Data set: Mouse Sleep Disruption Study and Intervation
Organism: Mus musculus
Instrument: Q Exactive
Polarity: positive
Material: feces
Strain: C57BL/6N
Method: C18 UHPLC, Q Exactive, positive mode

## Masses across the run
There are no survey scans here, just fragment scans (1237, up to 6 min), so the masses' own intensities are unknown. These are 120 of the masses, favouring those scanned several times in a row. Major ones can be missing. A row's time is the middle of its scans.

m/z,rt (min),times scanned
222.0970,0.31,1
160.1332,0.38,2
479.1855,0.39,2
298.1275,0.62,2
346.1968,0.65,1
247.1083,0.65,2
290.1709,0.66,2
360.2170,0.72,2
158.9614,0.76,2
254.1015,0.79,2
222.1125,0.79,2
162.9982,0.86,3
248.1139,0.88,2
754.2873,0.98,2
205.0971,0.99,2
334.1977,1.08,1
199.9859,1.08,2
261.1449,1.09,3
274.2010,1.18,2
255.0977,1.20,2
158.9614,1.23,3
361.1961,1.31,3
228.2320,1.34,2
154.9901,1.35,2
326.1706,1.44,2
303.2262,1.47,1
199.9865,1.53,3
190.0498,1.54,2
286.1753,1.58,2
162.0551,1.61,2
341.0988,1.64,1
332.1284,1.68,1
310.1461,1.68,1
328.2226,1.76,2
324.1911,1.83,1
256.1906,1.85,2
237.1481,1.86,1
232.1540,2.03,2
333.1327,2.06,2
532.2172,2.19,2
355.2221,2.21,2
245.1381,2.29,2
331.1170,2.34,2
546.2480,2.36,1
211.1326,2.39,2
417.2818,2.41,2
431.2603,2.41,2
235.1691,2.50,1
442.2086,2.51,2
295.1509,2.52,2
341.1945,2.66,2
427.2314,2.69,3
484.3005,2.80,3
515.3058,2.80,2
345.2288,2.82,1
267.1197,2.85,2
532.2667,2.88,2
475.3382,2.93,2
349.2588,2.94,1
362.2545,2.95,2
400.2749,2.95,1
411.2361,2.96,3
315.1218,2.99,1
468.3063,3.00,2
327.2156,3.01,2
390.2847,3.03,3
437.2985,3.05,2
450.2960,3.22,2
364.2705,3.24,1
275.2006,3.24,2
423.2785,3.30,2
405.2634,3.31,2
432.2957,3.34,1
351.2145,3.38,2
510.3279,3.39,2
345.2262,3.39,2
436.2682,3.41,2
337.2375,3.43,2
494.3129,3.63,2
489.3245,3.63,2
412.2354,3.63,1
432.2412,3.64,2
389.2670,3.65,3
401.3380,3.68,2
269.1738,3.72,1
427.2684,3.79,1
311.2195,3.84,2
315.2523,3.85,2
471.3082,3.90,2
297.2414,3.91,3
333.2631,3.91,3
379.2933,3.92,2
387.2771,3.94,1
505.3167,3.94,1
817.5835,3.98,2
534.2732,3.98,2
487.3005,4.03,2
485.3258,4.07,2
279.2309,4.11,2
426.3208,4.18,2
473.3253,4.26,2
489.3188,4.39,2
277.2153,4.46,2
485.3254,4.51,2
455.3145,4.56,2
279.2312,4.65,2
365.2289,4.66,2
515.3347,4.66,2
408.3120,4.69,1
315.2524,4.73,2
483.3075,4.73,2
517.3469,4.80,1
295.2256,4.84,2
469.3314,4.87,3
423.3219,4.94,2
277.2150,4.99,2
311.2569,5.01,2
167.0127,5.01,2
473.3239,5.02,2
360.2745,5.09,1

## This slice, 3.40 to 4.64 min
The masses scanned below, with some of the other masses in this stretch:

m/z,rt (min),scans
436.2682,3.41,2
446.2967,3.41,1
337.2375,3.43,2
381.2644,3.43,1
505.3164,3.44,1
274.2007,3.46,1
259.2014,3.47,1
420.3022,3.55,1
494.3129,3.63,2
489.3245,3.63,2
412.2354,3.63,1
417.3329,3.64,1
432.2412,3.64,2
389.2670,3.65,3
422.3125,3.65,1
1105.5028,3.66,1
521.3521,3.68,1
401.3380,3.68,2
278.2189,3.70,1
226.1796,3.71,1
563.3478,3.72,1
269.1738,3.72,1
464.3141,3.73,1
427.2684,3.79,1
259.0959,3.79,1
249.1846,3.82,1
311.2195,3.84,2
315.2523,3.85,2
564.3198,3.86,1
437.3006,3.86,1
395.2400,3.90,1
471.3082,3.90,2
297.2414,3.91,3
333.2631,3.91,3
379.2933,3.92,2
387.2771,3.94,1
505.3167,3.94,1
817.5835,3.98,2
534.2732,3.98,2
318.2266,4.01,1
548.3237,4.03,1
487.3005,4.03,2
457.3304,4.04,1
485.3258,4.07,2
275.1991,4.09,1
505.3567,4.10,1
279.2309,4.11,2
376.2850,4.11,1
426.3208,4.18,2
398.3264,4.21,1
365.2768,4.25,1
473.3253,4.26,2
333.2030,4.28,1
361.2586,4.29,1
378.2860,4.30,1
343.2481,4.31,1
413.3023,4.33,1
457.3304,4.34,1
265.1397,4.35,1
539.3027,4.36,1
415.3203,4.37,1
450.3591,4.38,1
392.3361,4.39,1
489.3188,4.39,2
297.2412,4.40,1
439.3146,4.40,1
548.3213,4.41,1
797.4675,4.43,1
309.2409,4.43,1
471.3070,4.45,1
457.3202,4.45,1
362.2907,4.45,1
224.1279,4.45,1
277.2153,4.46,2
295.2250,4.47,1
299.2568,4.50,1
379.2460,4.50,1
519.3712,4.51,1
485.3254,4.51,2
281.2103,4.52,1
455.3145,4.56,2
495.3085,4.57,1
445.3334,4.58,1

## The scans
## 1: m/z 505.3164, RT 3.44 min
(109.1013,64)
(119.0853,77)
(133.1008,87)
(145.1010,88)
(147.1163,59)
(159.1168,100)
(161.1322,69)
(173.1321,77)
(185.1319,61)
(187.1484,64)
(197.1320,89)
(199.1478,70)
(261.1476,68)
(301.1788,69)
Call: Level 3: related to the [M+H]+ ion of Platicodigenin, CC1(C)CCC2(C(=O)O)C(O)CC3(C)C(=CCC4C5(C)CC(O)C(O)C(CO)(CO)C5CCC43C)C2C1, with -CH4 (-16.0313 Da). 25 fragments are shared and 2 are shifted. So [M+H]+ of C29H44O7. Treat the relationship as a lead only.
Fragment ions: 109.1013 = C8H13+; 119.0853 = C9H11+; 145.1010 = C11H13+; 147.1163 = C11H15+; 159.1168 = C12H15+; 161.1322 = C12H17+; 173.1321 = C13H17+; 185.1319 = C14H17+; 187.1484 = C14H19+; 197.1320 = C15H17+; 199.1478 = C15H19+

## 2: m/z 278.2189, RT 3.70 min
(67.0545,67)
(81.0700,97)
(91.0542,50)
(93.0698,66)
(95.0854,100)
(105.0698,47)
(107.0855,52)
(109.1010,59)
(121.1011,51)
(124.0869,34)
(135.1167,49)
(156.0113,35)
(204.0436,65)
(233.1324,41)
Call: Fragments with one fitting formula: 109.1010 C8H13+, 95.0854 C7H11+, 81.0700 C6H9+, 67.0545 C5H7+. No formula scored well. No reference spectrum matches.

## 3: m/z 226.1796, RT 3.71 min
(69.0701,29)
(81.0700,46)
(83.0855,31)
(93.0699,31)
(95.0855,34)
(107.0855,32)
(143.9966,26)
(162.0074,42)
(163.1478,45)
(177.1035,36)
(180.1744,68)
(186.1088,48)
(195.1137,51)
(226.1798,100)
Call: The ion is C13H24NO2+. Confidence 1.00.
Fragment ions: 69.0701 = C5H9+; 81.0700 = C6H9+; 83.0855 = C6H11+; 93.0699 = C7H9+; 95.0855 = C7H11+; 107.0855 = C8H11+; 163.1478 = C12H19+; 180.1744 = C12H22N+; 226.1798 = precursor

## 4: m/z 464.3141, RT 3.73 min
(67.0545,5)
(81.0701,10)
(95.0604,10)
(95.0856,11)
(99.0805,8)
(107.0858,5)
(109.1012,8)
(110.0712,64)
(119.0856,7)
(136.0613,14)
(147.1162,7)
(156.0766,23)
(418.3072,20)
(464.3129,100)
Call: The ion is C25H42N3O5+. Confidence 0.98. Likely class: Carboxylic acids and derivatives.
Fragment ions: 67.0545 = C5H7+; 81.0701 = C6H9+; 95.0604 = C5H7N2+; 95.0856 = C7H11+; 99.0805 = C6H11O+; 107.0858 = C8H11+; 109.1012 = C8H13+; 110.0712 = C5H8N3+; 119.0856 = C9H11+; 136.0613 = C4H10NO4+; 147.1162 = C11H15+; 156.0766 = C6H10N3O2+; 418.3072 = C24H40N3O3+; 464.3129 = precursor

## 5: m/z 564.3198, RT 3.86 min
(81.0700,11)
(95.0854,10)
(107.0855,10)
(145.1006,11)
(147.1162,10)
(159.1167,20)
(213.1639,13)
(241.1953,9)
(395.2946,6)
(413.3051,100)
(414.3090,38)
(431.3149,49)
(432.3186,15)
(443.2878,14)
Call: Ion C27H50NO9S+, likely [M+NH4]+ of C27H46O9S; structure open. Confidence 0.96.
Fragment ions: 81.0700 = C6H9+; 95.0854 = C7H11+; 107.0855 = C8H11+; 145.1006 = C11H13+; 147.1162 = C11H15+; 159.1167 = C12H15+; 213.1639 = C16H21+; 241.1953 = C18H25+; 395.2946 = C24H43O2S+; 413.3051 = C24H45O3S+

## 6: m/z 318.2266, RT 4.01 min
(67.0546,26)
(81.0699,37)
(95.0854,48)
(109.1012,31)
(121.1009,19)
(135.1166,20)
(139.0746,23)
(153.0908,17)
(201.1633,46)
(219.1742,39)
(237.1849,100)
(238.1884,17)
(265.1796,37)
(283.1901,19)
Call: Ion C16H32NO5+, likely [M+NH4]+ of C16H28O5; structure open. Confidence 0.98.
Fragment ions: 67.0546 = C5H7+; 81.0699 = C6H9+; 95.0854 = C7H11+; 109.1012 = C8H13+; 135.1166 = C10H15+; 139.0746 = C8H11O2+; 153.0908 = C9H13O2+; 201.1633 = C15H21+; 219.1742 = C15H23O+; 237.1849 = C15H25O2+; 265.1796 = C16H25O3+; 283.1901 = C16H27O4+

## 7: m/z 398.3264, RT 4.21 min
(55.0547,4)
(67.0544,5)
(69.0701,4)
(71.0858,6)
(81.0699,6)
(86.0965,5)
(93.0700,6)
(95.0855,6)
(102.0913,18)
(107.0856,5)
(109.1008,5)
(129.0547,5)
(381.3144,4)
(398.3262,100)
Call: The ion is C23H44NO4+. Confidence 0.97.
Fragment ions: 55.0547 = C4H7+; 67.0544 = C5H7+; 69.0701 = C5H9+; 71.0858 = C5H11+; 81.0699 = C6H9+; 86.0965 = C5H12N+; 93.0700 = C7H9+; 95.0855 = C7H11+; 102.0913 = C5H12NO+; 107.0856 = C8H11+; 109.1008 = C8H13+; 129.0547 = C6H9O3+; 398.3262 = precursor

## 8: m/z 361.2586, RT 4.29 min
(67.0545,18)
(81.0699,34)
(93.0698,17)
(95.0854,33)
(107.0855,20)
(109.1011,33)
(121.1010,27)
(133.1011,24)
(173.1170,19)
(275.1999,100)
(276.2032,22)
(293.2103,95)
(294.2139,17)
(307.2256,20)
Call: Tentatively the lipid FA 18:1;O4 methyl ester (C19H36O6, [M+H]+). Confidence 0.58.
Fragment ions: 67.0545 = C5H7+; 81.0699 = C6H9+; 93.0698 = C7H9+; 95.0854 = C7H11+; 107.0855 = C8H11+; 109.1011 = C8H13+; 173.1170 = C9H17O3+; 275.1999 = C18H27O2+; 293.2103 = C18H29O3+; 307.2256 = C19H31O3+

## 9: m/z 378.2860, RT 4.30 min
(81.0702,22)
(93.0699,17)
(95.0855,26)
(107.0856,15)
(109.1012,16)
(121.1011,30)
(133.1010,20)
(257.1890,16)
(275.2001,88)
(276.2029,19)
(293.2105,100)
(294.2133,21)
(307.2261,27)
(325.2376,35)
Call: Appears at about the same time as scan 8, and together they fit one molecule, C19H36O6, as [M+H]+ there and [M+NH4]+ here. The ion is then C19H40NO6+.
Fragment ions: 81.0702 = C6H9+; 93.0699 = C7H9+; 95.0855 = C7H11+; 107.0856 = C8H11+; 109.1012 = C8H13+; 275.2001 = C18H27O2+; 293.2105 = C18H29O3+; 307.2261 = C19H31O3+; 325.2376 = C19H33O4+

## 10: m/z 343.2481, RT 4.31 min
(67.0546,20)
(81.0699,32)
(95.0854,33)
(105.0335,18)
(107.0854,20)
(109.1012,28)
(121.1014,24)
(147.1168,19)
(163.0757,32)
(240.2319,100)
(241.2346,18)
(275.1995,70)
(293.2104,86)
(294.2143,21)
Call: Ion C19H35O5+, likely [M+H]+ of C19H34O5; structure open. Confidence 0.85.
Fragment ions: 67.0546 = C5H7+; 81.0699 = C6H9+; 95.0854 = C7H11+; 105.0335 = C7H5O+; 107.0854 = C8H11+; 109.1012 = C8H13+; 147.1168 = C11H15+; 163.0757 = C10H11O2+; 275.1995 = C18H27O2+; 293.2104 = C18H29O3+

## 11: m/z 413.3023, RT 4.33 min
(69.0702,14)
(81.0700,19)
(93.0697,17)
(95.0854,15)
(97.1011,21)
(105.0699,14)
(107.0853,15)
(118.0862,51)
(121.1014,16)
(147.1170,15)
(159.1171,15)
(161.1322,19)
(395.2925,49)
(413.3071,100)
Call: Tentative composition C27H41O3+. A better scan would help confirm this. Confidence 0.87.
Fragment ions: 69.0702 = C5H9+; 81.0700 = C6H9+; 93.0697 = C7H9+; 95.0854 = C7H11+; 97.1011 = C7H13+; 105.0699 = C8H9+; 107.0853 = C8H11+; 147.1170 = C11H15+; 159.1171 = C12H15+; 161.1322 = C12H17+; 395.2925 = C27H39O2+; 413.3071 = precursor

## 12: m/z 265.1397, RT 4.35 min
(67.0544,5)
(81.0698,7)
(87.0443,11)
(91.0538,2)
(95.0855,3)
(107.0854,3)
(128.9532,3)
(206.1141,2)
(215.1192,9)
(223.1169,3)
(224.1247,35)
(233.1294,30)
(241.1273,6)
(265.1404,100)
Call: The ion is C13H22NaO4+. Another ion of the same compound would help confirm this.

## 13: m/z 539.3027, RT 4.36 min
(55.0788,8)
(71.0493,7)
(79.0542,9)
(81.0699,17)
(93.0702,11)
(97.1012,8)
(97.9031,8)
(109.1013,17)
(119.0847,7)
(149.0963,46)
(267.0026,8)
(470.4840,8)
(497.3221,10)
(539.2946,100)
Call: Fragments with one fitting formula: 109.1013 C8H13+, 97.1012 C7H13+, 93.0702 C7H9+, 81.0699 C6H9+, 79.0542 C6H7+. No formula scored well. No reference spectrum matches.

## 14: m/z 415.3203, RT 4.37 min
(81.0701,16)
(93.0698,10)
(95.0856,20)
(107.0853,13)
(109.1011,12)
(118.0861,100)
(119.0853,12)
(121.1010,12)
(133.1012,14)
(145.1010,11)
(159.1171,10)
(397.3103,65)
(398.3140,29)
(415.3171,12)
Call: The ion is C27H43O3+. Confidence 1.00.
Fragment ions: 81.0701 = C6H9+; 93.0698 = C7H9+; 95.0856 = C7H11+; 107.0853 = C8H11+; 109.1011 = C8H13+; 119.0853 = C9H11+; 145.1010 = C11H13+; 159.1171 = C12H15+; 397.3103 = C27H41O2+; 415.3171 = precursor

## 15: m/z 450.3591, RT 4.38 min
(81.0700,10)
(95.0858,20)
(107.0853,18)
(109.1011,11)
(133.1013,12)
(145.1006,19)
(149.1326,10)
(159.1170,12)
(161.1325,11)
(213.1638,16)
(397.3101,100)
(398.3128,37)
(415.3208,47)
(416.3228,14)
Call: Ion C27H48NO4+, likely [M+NH4]+ of C27H44O4; structure open. Confidence 0.88.
Candidates for C27H44O4 [M+NH4]+, with the chance of each: 3beta,7alpha-Dihydroxy-5-cholestenoate, CC(CCCC(C)C1CCC2C3C(O)C=C4CC(O)CCC4(C)C3CCC12C)C(=O)O, p=17%; CC(CCCC(C)C1CCC2C3=CCC4CC(O)CCC4(C)C3CC(O)C21C)C(=O)O (in silico), p=3%; none of these, p=80%
Fragment ions: 81.0700 = C6H9+; 95.0858 = C7H11+; 107.0853 = C8H11+; 109.1011 = C8H13+; 145.1006 = C11H13+; 149.1326 = C11H17+; 159.1170 = C12H15+; 161.1325 = C12H17+; 213.1638 = C16H21+; 397.3101 = C27H41O2+; 415.3208 = C27H43O3+

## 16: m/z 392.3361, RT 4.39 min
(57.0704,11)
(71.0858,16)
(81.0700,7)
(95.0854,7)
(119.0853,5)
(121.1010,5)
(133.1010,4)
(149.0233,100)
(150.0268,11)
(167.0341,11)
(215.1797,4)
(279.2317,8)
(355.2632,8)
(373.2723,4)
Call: Fragments with one fitting formula: 119.0853 C9H11+, 95.0854 C7H11+, 81.0700 C6H9+, 71.0858 C5H11+, 57.0704 C4H9+. No formula scored well. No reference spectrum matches.

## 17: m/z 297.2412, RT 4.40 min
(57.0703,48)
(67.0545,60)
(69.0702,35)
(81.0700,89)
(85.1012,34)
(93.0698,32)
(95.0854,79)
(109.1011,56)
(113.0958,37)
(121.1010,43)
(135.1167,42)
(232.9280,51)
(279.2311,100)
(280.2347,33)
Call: The ion is C18H33O3+. A better scan would help confirm this. Confidence 0.96.
Fragment ions: 57.0703 = C4H9+; 67.0545 = C5H7+; 69.0702 = C5H9+; 81.0700 = C6H9+; 85.1012 = C6H13+; 93.0698 = C7H9+; 95.0854 = C7H11+; 109.1011 = C8H13+; 113.0958 = C7H13O+; 135.1167 = C10H15+; 279.2311 = C18H31O2+

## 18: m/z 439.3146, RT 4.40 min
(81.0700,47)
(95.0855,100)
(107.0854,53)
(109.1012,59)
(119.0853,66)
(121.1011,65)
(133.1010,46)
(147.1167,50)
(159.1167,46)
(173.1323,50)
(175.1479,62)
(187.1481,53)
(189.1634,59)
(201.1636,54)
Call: Tentative composition C24H43N2O5+. Another ion of the same compound would help confirm this. Confidence 0.52.
Fragment ions: 81.0700 = C6H9+; 95.0855 = C7H11+; 107.0854 = C8H11+; 109.1012 = C8H13+; 119.0853 = C9H11+; 147.1167 = C11H15+; 159.1167 = C12H15+; 173.1323 = C13H17+; 175.1479 = C13H19+; 187.1481 = C14H19+; 189.1634 = C14H21+; 201.1636 = C15H21+

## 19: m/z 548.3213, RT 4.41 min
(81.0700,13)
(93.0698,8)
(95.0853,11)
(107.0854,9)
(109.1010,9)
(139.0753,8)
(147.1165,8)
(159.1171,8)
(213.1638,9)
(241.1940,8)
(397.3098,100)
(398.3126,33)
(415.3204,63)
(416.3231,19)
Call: Ion C27H50NO8S+, likely [M+NH4]+ of C27H46O8S; structure open.

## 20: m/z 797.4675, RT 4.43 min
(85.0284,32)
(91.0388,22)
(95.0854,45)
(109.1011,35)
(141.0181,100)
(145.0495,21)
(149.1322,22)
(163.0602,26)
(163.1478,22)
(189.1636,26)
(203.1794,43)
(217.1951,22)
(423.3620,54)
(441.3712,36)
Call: [M+H]+ of C42H68O14; a weak lead is Soyasaponin III, CC1(C)CC(O)C2(C)CCC3(C)C(=CCC4C5(C)CCC(OC6OC(C(=O)O)C(O)C(O)C6OC6OC(CO)C(O)C(O)C6O)C(C)(CO)C5CCC43C)C2C1 or something close to it. Confidence 0.52.
Candidates for C42H68O14 [M+H]+, with the chance of each: Soyasaponin III, CC1(C)CC(O)C2(C)CCC3(C)C(=CCC4C5(C)CCC(OC6OC(C(=O)O)C(O)C(O)C6OC6OC(CO)C(O)C(O)C6O)C(C)(CO)C5CCC43C)C2C1, p=29%; none of these, p=71%
Fragment ions: 85.0284 = C4H5O2+; 91.0388 = C3H7O3+; 95.0854 = C7H11+; 109.1011 = C8H13+; 141.0181 = C6H5O4+; 145.0495 = C6H9O4+; 149.1322 = C11H17+; 163.0602 = C6H11O5+; 163.1478 = C12H19+; 189.1636 = C14H21+; 203.1794 = C15H23+; 217.1951 = C16H25+; 423.3620 = C30H47O+; 441.3712 = C30H49O2+

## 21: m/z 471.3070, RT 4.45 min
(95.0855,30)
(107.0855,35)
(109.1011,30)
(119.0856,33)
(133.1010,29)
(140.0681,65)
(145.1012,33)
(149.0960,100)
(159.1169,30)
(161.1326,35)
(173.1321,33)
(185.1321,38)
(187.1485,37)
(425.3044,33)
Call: The ion is C29H43O5+. Confidence 0.98.
Fragment ions: 95.0855 = C7H11+; 107.0855 = C8H11+; 109.1011 = C8H13+; 119.0856 = C9H11+; 145.1012 = C11H13+; 149.0960 = C10H13O+; 159.1169 = C12H15+; 161.1326 = C12H17+; 173.1321 = C13H17+; 185.1321 = C14H17+; 187.1485 = C14H19+; 425.3044 = C28H41O3+

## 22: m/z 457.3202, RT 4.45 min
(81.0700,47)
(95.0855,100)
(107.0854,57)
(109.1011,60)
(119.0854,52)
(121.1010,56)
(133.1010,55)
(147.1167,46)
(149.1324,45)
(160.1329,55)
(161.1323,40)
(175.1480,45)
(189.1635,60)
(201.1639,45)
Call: Best formula C31H40N2O as [M+H]+; not identified further.
Fragment ions: 81.0700 = C6H9+; 95.0855 = C7H11+; 107.0854 = C8H11+; 109.1011 = C8H13+; 119.0854 = C9H11+; 147.1167 = C11H15+; 149.1324 = C11H17+; 161.1323 = C12H17+; 175.1480 = C13H19+; 189.1635 = C14H21+; 201.1639 = C15H21+

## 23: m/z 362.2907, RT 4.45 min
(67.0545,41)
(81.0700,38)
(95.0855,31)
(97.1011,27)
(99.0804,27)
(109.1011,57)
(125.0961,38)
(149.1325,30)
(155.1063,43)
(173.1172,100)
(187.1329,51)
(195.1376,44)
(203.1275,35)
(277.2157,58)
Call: Ion C19H40NO5+, likely [M+NH4]+ of C19H36O5; structure open. Confidence 0.97.
Fragment ions: 67.0545 = C5H7+; 81.0700 = C6H9+; 95.0855 = C7H11+; 97.1011 = C7H13+; 99.0804 = C6H11O+; 109.1011 = C8H13+; 125.0961 = C8H13O+; 149.1325 = C11H17+; 155.1063 = C9H15O2+; 173.1172 = C9H17O3+; 187.1329 = C10H19O3+; 195.1376 = C12H19O2+; 203.1275 = C10H19O4+; 277.2157 = C18H29O2+

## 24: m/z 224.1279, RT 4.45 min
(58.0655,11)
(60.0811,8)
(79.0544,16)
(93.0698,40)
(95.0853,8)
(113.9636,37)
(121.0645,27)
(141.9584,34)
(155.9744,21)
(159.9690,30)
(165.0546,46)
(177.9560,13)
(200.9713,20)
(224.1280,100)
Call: The ion is C12H18NO3+.

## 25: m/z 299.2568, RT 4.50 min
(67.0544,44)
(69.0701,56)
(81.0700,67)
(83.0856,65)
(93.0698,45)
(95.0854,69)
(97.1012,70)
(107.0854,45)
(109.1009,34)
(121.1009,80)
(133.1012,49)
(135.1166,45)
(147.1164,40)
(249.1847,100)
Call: The ion is C18H35O3+. Confidence 0.99.
Fragment ions: 67.0544 = C5H7+; 69.0701 = C5H9+; 81.0700 = C6H9+; 83.0856 = C6H11+; 93.0698 = C7H9+; 95.0854 = C7H11+; 97.1012 = C7H13+; 107.0854 = C8H11+; 109.1009 = C8H13+; 135.1166 = C10H15+; 147.1164 = C11H15+

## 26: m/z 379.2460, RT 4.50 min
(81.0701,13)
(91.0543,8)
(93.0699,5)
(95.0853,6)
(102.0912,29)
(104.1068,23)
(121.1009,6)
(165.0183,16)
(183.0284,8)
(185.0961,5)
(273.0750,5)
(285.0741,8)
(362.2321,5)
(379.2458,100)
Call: Fragments with one fitting formula: 104.1068 C5H14NO+, 95.0853 C7H11+, 93.0699 C7H9+, 91.0543 C7H7+, 81.0701 C6H9+. No formula scored well. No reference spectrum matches.

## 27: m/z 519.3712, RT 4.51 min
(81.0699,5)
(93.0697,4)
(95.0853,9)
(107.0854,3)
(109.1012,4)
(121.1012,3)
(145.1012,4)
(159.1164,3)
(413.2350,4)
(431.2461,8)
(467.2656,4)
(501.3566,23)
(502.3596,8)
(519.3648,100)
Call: Tentative composition C31H51O6+. A better scan would help confirm this. Confidence 0.72.
Fragment ions: 81.0699 = C6H9+; 93.0697 = C7H9+; 95.0853 = C7H11+; 107.0854 = C8H11+; 109.1012 = C8H13+; 145.1012 = C11H13+; 159.1164 = C12H15+; 501.3566 = C31H49O5+; 519.3648 = precursor

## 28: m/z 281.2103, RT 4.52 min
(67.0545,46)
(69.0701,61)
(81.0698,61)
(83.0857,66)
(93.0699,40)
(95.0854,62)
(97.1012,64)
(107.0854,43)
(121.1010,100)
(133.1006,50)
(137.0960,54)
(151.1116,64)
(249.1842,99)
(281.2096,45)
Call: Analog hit: FA 18:3;O | [M+H]+ | delta -14.0157 | -CH2. (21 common, 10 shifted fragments) Ion C17H29O3+, neutral C17H28O3. The scaffold is a hypothesis.
Fragment ions: 67.0545 = C5H7+; 69.0701 = C5H9+; 81.0698 = C6H9+; 83.0857 = C6H11+; 93.0699 = C7H9+; 95.0854 = C7H11+; 97.1012 = C7H13+; 107.0854 = C8H11+; 137.0960 = C9H13O+; 151.1116 = C10H15O+; 281.2096 = precursor

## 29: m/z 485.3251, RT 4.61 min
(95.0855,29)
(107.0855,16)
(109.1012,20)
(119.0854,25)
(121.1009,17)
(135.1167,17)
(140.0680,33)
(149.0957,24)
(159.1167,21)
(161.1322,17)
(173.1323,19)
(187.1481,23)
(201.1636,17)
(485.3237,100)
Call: The ion is C30H45O5+. A better scan would help confirm this. Confidence 0.95.
Fragment ions: 95.0855 = C7H11+; 107.0855 = C8H11+; 109.1012 = C8H13+; 119.0854 = C9H11+; 135.1167 = C10H15+; 149.0957 = C10H13O+; 159.1167 = C12H15+; 161.1322 = C12H17+; 173.1323 = C13H17+; 187.1481 = C14H19+; 201.1636 = C15H21+; 485.3237 = precursor

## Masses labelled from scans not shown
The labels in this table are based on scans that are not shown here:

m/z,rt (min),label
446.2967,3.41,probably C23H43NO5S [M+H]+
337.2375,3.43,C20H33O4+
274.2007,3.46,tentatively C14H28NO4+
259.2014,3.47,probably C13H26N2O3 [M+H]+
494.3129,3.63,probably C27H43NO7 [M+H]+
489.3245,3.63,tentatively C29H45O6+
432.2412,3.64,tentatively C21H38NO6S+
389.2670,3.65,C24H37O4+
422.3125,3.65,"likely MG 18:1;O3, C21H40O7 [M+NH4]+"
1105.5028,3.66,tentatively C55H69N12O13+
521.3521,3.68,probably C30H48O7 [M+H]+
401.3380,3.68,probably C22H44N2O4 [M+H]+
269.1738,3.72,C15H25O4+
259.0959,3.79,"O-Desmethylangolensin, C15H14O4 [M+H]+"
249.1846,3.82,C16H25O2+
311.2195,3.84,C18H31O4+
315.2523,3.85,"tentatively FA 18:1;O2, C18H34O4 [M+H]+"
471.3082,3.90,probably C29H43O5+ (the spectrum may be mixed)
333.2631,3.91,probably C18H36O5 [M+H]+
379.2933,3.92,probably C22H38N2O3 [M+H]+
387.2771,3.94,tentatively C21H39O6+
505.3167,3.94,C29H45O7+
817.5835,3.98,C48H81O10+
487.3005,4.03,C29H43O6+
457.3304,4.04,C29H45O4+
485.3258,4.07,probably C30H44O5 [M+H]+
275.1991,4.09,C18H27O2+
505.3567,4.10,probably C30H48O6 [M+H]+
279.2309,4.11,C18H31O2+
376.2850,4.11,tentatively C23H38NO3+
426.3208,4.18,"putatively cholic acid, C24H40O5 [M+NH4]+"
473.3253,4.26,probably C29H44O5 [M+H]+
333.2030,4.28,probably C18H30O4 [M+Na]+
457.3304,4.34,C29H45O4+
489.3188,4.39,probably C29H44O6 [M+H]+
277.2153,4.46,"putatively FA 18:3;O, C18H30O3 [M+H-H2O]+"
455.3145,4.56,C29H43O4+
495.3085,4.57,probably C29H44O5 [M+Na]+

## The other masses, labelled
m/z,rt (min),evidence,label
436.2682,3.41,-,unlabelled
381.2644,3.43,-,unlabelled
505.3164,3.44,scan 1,probably C29H44O7 [M+H]+
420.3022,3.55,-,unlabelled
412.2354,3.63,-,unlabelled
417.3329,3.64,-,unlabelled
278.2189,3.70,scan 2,unlabelled
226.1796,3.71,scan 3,C13H24NO2+
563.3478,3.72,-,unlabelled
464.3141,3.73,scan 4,C25H42N3O5+
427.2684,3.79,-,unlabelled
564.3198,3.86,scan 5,probably C27H46O9S [M+NH4]+
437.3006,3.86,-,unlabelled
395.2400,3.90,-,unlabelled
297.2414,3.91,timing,probably [M+H-H2O]+ of the molecule that gives 315.2523 (tentatively FA 18:1;O2)
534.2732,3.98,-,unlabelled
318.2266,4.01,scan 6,probably C16H28O5 [M+NH4]+
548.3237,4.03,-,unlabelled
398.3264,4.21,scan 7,C23H44NO4+
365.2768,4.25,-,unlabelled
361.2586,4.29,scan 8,"tentatively FA 18:1;O4 methyl ester, C19H36O6 [M+H]+"
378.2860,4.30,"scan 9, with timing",probably [M+NH4]+ of the molecule that gives 361.2586 (tentatively FA 18:1;O4 methyl ester)
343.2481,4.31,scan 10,probably C19H34O5 [M+H]+
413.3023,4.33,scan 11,tentatively C27H41O3+
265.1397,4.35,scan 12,probably C13H22NaO4+
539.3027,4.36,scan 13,unlabelled
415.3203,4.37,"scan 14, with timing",probably [M+H-H2O]+ of the molecule that gives 450.3591 (C27H44O4)
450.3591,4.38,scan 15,probably C27H44O4 [M+NH4]+
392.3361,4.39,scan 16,unlabelled
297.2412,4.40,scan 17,probably C18H33O3+
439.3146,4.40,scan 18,tentatively C24H43N2O5+
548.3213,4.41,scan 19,probably C27H46O8S [M+NH4]+
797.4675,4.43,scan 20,"tentatively Soyasaponin III or an isomer, C42H68O14 [M+H]+"
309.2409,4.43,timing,probably [M+H-2H2O]+ of the molecule that gives 362.2907 (C19H36O5)
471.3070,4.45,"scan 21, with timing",probably [M+H-H2O]+ of the molecule that gives 489.3188 (C29H44O6)
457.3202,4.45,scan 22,probably C31H40N2O [M+H]+
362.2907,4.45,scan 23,probably C19H36O5 [M+NH4]+
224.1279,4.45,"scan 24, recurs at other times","probably C12H18NO3+ (perhaps background, or a peak's tail)"
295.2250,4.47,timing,probably [M+H]+ of the molecule that gives 277.2153 (putatively FA 18:3;O)
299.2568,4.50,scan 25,C18H35O3+
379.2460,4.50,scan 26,unlabelled
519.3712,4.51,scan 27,tentatively C31H51O6+
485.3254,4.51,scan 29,probably C30H45O5+
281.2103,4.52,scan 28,probably C17H28O3 [M+H]+
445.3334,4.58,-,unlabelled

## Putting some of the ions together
- At 3.85 min, 2 masses probably come from one molecule, tentatively FA 18:1;O2 (C18H34O4): 315.2523 [M+H]+ and 297.2414 [M+H-H2O]+.
- At 4.29 min, 2 masses probably come from one molecule, tentatively FA 18:1;O4 methyl ester (C19H36O6): 361.2586 [M+H]+ and 378.2860 [M+NH4]+.
- At 4.38 min, 2 masses probably come from one molecule, C27H44O4: 450.3591 [M+NH4]+ and 415.3203 [M+H-H2O]+.
- At 4.39 min, 2 masses probably come from one molecule, C29H44O6: 489.3188 [M+H]+ and 471.3070 [M+H-H2O]+.
- At 4.45 min, 2 masses probably come from one molecule, C19H36O5: 362.2907 [M+NH4]+ and 309.2409 [M+H-2H2O]+.
- At 4.46 min, 2 masses probably come from one molecule, putatively FA 18:3;O (C18H30O3): 277.2153 [M+H-H2O]+ and 295.2250 [M+H]+.